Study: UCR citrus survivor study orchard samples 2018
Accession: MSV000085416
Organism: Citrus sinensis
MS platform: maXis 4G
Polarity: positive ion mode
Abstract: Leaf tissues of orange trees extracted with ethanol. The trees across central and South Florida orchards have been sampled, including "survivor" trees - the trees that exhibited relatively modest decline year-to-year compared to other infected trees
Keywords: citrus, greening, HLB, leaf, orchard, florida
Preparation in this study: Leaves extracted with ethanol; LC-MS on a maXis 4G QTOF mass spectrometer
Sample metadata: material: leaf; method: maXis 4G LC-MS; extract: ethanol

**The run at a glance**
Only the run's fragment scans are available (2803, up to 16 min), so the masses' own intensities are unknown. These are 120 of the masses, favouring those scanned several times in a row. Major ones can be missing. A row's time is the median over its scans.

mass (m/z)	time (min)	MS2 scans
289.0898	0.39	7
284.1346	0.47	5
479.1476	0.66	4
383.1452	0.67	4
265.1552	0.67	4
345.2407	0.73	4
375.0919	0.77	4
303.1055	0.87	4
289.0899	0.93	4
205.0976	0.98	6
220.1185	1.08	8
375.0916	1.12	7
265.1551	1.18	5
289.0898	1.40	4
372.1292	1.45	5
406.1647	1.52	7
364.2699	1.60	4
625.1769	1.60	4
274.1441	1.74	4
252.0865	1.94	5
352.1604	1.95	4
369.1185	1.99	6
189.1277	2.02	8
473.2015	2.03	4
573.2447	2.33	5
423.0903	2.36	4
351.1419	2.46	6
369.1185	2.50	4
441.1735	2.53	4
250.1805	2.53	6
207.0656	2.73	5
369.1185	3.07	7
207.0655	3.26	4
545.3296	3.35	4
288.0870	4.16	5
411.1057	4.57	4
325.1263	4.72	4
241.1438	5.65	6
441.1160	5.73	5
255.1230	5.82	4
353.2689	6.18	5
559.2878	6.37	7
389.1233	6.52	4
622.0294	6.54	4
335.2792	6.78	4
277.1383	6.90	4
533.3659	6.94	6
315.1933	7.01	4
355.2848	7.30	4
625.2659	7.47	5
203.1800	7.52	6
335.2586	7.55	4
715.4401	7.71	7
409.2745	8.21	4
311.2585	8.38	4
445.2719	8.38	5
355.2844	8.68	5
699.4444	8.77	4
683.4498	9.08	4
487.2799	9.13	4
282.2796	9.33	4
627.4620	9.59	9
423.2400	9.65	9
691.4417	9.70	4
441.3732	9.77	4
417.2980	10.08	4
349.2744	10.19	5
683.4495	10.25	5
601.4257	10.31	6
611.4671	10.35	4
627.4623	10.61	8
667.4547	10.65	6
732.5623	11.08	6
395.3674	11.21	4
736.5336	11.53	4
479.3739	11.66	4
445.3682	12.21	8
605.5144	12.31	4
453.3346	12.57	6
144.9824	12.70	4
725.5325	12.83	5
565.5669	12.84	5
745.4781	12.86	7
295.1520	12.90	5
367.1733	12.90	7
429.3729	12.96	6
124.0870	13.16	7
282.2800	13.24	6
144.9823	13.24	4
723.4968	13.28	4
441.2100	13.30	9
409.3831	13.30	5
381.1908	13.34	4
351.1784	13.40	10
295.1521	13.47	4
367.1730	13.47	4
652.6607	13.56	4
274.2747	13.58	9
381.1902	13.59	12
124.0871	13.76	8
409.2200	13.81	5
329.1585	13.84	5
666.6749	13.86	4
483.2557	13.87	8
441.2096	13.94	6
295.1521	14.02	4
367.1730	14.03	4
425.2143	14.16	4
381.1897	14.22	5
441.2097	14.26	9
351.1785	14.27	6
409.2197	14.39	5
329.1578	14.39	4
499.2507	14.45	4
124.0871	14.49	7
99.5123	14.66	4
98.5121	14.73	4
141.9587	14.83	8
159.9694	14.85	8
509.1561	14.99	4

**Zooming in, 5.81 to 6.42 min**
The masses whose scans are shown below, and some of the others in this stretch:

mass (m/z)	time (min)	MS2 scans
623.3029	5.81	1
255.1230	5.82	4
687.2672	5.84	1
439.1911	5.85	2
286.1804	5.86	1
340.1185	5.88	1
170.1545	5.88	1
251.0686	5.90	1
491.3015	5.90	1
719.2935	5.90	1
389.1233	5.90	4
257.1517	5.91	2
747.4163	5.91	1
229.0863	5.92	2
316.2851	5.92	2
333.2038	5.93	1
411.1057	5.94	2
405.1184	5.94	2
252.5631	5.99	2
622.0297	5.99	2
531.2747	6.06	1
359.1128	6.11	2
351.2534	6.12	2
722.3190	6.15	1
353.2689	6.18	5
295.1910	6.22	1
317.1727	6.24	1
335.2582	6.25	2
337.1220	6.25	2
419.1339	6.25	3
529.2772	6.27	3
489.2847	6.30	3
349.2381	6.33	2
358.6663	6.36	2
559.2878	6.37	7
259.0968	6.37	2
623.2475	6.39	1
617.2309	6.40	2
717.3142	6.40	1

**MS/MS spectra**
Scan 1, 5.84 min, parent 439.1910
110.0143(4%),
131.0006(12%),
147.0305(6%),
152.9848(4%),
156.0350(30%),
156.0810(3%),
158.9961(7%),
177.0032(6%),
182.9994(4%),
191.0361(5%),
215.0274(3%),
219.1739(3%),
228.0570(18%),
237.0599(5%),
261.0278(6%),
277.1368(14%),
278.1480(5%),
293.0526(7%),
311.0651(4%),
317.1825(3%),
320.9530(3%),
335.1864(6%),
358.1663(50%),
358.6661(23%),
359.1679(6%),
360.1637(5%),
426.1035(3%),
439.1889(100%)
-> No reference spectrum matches. No confident formula. Mass differences fit C6H10O5 to 277.1368. Fragments with one fitting formula: 156.0810 C11H10N+.

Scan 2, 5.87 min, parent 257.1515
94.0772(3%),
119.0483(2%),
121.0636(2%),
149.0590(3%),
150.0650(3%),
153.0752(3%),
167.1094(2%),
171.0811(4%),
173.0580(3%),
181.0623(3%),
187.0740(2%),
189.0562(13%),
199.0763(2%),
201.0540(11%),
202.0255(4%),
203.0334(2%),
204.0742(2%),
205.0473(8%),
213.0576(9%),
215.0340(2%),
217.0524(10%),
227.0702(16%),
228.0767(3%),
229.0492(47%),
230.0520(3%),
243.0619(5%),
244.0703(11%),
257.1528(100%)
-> Composition C15H22NaO2+; not identified further. This ion alone may not settle the call. Much of the strong signal is not assigned to this ion.

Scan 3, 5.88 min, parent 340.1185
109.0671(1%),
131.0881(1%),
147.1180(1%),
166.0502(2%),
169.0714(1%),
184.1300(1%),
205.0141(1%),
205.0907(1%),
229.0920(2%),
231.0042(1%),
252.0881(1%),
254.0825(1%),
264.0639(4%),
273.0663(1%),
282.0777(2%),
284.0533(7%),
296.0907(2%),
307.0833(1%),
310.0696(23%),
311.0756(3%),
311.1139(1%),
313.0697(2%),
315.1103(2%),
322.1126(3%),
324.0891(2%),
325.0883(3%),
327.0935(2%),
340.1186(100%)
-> Best ion formula, uncertain: C19H18NO5+.

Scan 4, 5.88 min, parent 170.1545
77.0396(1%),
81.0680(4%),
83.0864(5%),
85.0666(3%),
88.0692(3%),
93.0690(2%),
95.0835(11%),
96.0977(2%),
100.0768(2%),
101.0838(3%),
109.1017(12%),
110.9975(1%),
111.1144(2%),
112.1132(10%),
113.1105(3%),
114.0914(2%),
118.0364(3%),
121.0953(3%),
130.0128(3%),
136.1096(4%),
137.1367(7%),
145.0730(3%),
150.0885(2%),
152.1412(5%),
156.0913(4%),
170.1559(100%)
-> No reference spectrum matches. No confident formula. Mass differences fit C4H8 to 114.0914. Fragments with one fitting formula: 114.0914 C6H12NO+, 109.1017 C8H13+.

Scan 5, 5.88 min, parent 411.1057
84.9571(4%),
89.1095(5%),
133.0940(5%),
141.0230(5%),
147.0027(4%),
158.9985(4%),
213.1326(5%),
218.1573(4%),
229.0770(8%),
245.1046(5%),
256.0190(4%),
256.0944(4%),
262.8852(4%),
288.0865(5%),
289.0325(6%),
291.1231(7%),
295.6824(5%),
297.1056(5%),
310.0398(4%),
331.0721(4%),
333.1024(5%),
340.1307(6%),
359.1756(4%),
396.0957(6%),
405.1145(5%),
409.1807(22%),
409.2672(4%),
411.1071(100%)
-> Best ion formula, uncertain: C20H20NaO8+. A better scan would help confirm this.

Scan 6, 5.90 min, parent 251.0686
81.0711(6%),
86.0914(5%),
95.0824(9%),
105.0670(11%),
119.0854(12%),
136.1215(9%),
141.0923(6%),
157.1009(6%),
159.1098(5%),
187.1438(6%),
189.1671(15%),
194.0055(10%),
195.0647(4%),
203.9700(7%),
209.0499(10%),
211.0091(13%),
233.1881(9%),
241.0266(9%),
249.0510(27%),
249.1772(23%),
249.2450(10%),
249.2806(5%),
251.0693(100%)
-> Composition C14H12NaO3+; not identified further. This ion alone may not settle the call.

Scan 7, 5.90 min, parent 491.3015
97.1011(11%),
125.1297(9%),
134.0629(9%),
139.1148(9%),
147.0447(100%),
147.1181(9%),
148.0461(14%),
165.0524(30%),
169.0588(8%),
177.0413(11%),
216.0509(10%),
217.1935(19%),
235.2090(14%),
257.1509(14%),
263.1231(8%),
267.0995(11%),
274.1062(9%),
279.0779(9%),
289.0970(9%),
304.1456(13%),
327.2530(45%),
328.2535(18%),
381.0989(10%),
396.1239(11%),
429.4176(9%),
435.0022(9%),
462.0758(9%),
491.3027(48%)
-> Best ion formula, uncertain: C28H43O7+.
Annotated peaks:
  97.1011: C7H13+
  147.0447: C9H7O2+
  327.2530: C19H35O4+
  491.3027: C28H43O7+ precursor

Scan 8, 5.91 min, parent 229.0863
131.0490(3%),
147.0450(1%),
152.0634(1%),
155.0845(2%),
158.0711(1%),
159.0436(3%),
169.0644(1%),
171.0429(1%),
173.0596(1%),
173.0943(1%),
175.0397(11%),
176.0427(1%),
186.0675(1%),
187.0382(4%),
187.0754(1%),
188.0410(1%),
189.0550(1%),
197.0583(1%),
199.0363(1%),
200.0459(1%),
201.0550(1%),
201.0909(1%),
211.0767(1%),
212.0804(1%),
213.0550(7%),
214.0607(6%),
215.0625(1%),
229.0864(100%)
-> Composition C14H13O3+; not identified further. A better scan would help confirm this.
Structure candidates, most likely first:
  Marmesin, CC(C)(O)C1Cc2cc3ccc(=O)oc3cc2O1 as [M+H-H2O]+: 16%
  2,2-dimethylpyrano[3,2-h]chromen-9-one, CC1(C)C=Cc2ccc3ccc(=O)oc3c2O1 as [M+H]+: 9%
  2,2-dimethylpyrano[2,3-b]chromen-5-one, CC1(C)C=Cc2c(oc3ccccc3c2=O)O1 as [M+H]+: 8%
  2-prop-1-en-2-yl-2,3-dihydrofuro[2,3-g]chromen-6-one, C=C(C)C1Cc2cc3oc(=O)ccc3cc2O1 as [M+H]+: 5%
  angenomalin, C=C(C)C1Cc2c(ccc3ccc(=O)oc23)O1 as [M+H]+: 4%
  not listed: 58%
Annotated peaks:
  131.0490: C9H7O+ (loss of C5H6O2)
  147.0450: C9H7O2+ (loss of C5H6O)
  159.0436: C10H7O2+ (loss of C4H6O)
  169.0644: C12H9O+ (loss of C2H4O2)
  173.0596: C11H9O2+ (loss of C3H4O)
  175.0397: C10H7O3+ (loss of C4H6)
  186.0675: C12H10O2+•
  187.0382: C11H7O3+ (loss of C3H6)
  187.0754: C12H11O2+ (loss of C2H2O)
  189.0550: C11H9O3+ (loss of C3H4)
  201.0550: C12H9O3+ (loss of C2H4)
  201.0909: C13H13O2+ (loss of CO)
  213.0550: C13H9O3+ (loss of CH4)
  229.0864: C14H13O3+ precursor

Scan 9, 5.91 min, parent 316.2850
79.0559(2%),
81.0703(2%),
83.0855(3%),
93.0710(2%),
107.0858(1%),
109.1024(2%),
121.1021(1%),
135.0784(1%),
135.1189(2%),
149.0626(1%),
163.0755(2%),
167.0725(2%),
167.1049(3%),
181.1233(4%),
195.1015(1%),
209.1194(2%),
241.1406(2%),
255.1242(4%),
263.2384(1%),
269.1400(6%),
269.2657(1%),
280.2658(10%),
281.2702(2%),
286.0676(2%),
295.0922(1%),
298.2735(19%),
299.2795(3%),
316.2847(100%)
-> Composition C18H38NO3+; not identified further.

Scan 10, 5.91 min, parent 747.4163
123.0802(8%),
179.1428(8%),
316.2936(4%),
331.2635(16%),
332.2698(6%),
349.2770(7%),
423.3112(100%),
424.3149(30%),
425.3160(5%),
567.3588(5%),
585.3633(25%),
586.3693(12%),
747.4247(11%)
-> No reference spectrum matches. No confident formula. Mass differences fit C6H10O5 to 585.3633, C12H20O10 to 423.3112.

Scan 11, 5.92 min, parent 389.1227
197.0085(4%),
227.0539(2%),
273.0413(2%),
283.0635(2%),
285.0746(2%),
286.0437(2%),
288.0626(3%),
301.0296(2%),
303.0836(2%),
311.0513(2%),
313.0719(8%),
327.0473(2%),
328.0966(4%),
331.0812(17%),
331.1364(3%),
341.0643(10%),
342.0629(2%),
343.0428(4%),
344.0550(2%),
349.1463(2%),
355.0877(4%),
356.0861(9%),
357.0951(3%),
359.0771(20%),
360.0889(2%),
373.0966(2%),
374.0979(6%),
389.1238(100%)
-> Composition C20H21O8+; not identified further. A better scan would help confirm this.

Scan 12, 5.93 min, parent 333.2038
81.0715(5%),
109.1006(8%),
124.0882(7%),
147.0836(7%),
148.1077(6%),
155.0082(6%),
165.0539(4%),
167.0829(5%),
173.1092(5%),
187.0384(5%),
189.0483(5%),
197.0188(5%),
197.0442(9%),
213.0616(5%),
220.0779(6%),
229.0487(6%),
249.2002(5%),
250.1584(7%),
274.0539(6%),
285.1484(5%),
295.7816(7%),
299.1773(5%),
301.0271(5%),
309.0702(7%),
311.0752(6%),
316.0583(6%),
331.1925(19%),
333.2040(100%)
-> Best ion formula, uncertain: C18H30NaO4+. A better scan would help confirm this.

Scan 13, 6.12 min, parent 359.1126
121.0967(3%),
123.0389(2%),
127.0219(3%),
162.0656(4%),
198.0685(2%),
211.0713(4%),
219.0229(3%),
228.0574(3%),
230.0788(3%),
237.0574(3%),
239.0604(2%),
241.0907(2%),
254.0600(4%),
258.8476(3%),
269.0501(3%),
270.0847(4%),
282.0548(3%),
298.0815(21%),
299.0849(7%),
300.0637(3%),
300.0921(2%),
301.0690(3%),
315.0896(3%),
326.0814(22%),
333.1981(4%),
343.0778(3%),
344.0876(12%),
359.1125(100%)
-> Likely formula C19H18O7 ([M+H]+, ion C19H19O7+).

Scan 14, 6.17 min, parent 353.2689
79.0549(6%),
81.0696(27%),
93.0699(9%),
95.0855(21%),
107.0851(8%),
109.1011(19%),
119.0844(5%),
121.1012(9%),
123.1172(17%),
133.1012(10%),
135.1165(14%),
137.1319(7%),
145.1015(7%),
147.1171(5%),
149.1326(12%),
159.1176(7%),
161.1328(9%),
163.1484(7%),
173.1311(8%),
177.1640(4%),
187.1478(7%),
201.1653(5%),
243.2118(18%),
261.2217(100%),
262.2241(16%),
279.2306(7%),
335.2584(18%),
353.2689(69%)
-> Composition C21H37O4+; not identified further. Class: Fatty Acyls.
Annotated peaks:
  79.0549: C6H7+
  81.0696: C6H9+
  93.0699: C7H9+
  95.0855: C7H11+
  107.0851: C8H11+
  109.1011: C8H13+
  121.1012: C9H13+
  123.1172: C9H15+
  133.1012: C10H13+
  135.1165: C10H15+
  137.1319: C10H17+
  145.1015: C11H13+
  147.1171: C11H15+
  149.1326: C11H17+
  159.1176: C12H15+
  161.1328: C12H17+
  163.1484: C12H19+
  177.1640: C13H21+
  187.1478: C14H19+
  243.2118: C18H27+
  261.2217: C18H29O+ (loss of C3H8O3)
  335.2584: C21H35O3+ (loss of H2O)
  353.2689: C21H37O4+ precursor

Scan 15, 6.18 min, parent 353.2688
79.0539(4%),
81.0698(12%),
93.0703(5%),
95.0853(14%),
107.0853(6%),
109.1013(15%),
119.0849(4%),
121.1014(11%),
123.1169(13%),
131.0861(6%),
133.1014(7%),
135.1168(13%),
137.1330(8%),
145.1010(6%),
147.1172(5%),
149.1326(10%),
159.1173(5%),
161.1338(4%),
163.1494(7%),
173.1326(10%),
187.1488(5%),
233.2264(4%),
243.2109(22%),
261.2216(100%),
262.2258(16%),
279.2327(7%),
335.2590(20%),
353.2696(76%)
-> Composition C21H37O4+; not identified further. Class: Fatty Acyls.
Annotated peaks:
  79.0539: C6H7+
  81.0698: C6H9+
  93.0703: C7H9+
  95.0853: C7H11+
  107.0853: C8H11+
  109.1013: C8H13+
  119.0849: C9H11+
  121.1014: C9H13+
  123.1169: C9H15+
  131.0861: C10H11+
  133.1014: C10H13+
  135.1168: C10H15+
  137.1330: C10H17+
  145.1010: C11H13+
  147.1172: C11H15+
  149.1326: C11H17+
  159.1173: C12H15+
  173.1326: C13H17+
  187.1488: C14H19+
  233.2264: C17H29+
  243.2109: C18H27+
  261.2216: C18H29O+ (loss of C3H8O3)
  279.2327: C18H31O2+ (loss of C3H6O2)
  335.2590: C21H35O3+ (loss of H2O)
  353.2696: C21H37O4+ precursor

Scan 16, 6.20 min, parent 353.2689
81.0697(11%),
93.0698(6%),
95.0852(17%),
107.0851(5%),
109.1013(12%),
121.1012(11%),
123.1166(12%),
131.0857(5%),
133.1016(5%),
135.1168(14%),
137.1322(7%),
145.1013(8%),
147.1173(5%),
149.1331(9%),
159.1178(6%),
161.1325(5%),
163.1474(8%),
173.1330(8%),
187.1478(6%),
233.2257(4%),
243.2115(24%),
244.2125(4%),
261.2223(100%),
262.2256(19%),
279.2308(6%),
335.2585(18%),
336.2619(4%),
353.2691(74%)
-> Composition C21H37O4+; not identified further. Class: Fatty Acyls.
Annotated peaks:
  81.0697: C6H9+
  93.0698: C7H9+
  95.0852: C7H11+
  107.0851: C8H11+
  109.1013: C8H13+
  121.1012: C9H13+
  123.1166: C9H15+
  131.0857: C10H11+
  133.1016: C10H13+
  135.1168: C10H15+
  137.1322: C10H17+
  145.1013: C11H13+
  147.1173: C11H15+
  149.1331: C11H17+
  159.1178: C12H15+
  161.1325: C12H17+
  163.1474: C12H19+
  173.1330: C13H17+
  187.1478: C14H19+
  243.2115: C18H27+
  261.2223: C18H29O+ (loss of C3H8O3)
  335.2585: C21H35O3+ (loss of H2O)
  353.2691: C21H37O4+ precursor

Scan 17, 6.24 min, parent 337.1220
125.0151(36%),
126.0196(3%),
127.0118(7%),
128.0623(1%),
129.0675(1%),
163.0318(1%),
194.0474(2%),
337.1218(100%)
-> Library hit: Fenbuconazole; C19H17ClN4; [M+H]+; N#CC(CCc1ccc(Cl)cc1)(Cn1cncn1)c1ccccc1. Compound class: Phenylpropanoids and polyketides / Linear 1,3-diarylpropanoids.
Annotated peaks:
  125.0151: C7H6Cl+ chlorobenzyl
  163.0318: C10H8Cl+
  194.0474: C9H9ClN3+
  337.1218: C19H18ClN4+ precursor

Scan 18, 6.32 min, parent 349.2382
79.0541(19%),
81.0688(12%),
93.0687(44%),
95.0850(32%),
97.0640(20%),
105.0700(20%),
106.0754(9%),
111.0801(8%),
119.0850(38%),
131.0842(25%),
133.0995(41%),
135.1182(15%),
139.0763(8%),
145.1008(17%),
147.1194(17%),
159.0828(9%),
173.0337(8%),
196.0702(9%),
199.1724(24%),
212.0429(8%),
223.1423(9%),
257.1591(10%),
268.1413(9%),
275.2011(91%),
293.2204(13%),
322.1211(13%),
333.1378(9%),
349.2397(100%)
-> Composition C21H33O4+; not identified further.
Structure candidates for C21H32O4 [M+H]+, most likely first:
  Alfadolone, CC12CC(=O)C3C(CCC4CC(O)CCC43C)C1CCC2C(=O)CO: 26%
  5beta-dihydrocorticosterone, CC12CC(O)C3C(CCC4CC(=O)CCC43C)C1CCC2C(=O)CO: 4%
  not listed: 70%
Annotated peaks:
  79.0541: C6H7+
  95.0850: C7H11+
  97.0640: C6H9O+
  105.0700: C8H9+
  111.0801: C7H11O+
  119.0850: C9H11+
  139.0763: C8H11O2+
  145.1008: C11H13+
  275.2011: C18H27O2+ (loss of C3H6O2)
  349.2397: C21H33O4+ precursor

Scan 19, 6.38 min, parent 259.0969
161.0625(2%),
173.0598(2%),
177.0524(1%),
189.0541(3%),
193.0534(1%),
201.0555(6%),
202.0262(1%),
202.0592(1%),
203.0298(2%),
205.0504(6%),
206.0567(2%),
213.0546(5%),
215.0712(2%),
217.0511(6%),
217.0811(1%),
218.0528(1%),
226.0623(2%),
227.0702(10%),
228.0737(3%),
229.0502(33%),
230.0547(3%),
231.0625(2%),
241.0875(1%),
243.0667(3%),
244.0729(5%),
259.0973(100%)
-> Composition C15H15O4+; not identified further. Class: Coumarins and derivatives.
Annotated peaks:
  173.0598: C11H9O2+ (loss of C4H6O2)
  189.0541: C11H9O3+ (loss of C4H6O)
  201.0555: C12H9O3+ (loss of C3H6O)
  205.0504: C11H9O4+ (loss of C4H6)
  213.0546: C13H9O3+ (loss of C2H6O)
  215.0712: C13H11O3+ (loss of C2H4O)
  227.0702: C14H11O3+ (loss of CH4O)
  229.0502: C13H9O4+ (loss of C2H6)
  244.0729: C14H12O4+•
  259.0973: C15H15O4+ precursor

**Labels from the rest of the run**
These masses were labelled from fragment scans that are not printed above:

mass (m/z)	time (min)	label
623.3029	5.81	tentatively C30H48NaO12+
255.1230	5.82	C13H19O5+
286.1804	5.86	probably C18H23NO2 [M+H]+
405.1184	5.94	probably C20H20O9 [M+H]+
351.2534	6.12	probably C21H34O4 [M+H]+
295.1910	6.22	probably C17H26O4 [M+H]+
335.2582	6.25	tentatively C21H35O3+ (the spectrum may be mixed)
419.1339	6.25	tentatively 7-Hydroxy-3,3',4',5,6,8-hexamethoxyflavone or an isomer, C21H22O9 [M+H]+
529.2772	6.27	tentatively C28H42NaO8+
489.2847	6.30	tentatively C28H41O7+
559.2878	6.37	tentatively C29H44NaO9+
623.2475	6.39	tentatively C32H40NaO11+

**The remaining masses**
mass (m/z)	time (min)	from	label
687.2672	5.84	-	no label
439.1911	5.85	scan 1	no label
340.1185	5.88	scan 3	tentatively C19H18NO5+
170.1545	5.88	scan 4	no label
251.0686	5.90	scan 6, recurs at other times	probably C14H12NaO3+ (perhaps background, or a peak's tail)
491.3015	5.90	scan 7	tentatively C28H43O7+
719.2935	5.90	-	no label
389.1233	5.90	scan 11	probably C20H21O8+
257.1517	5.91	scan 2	probably C15H22NaO2+ (the spectrum may be mixed)
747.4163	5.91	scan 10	no label
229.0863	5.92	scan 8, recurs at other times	probably C14H13O3+ (perhaps background, or a peak's tail)
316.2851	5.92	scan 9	probably C18H38NO3+
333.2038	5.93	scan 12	tentatively C18H30NaO4+
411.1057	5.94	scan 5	tentatively C20H20NaO8+
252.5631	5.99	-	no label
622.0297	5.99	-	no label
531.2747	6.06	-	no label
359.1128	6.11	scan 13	probably C19H18O7 [M+H]+
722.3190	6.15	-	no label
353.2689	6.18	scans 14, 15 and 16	C21H37O4+
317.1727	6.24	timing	probably [M+Na]+ of the molecule that gives 295.1910 (C17H26O4)
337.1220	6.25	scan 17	putatively Fenbuconazole, C19H17ClN4 [M+H]+
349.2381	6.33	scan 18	C21H33O4+
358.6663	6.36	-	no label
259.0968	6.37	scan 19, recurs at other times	C15H15O4+ (perhaps background, or a peak's tail)
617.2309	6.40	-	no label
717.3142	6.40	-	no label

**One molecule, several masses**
- At 6.22 min, 2 masses probably come from one molecule, C17H26O4: 295.1910 [M+H]+ and 317.1727 [M+Na]+.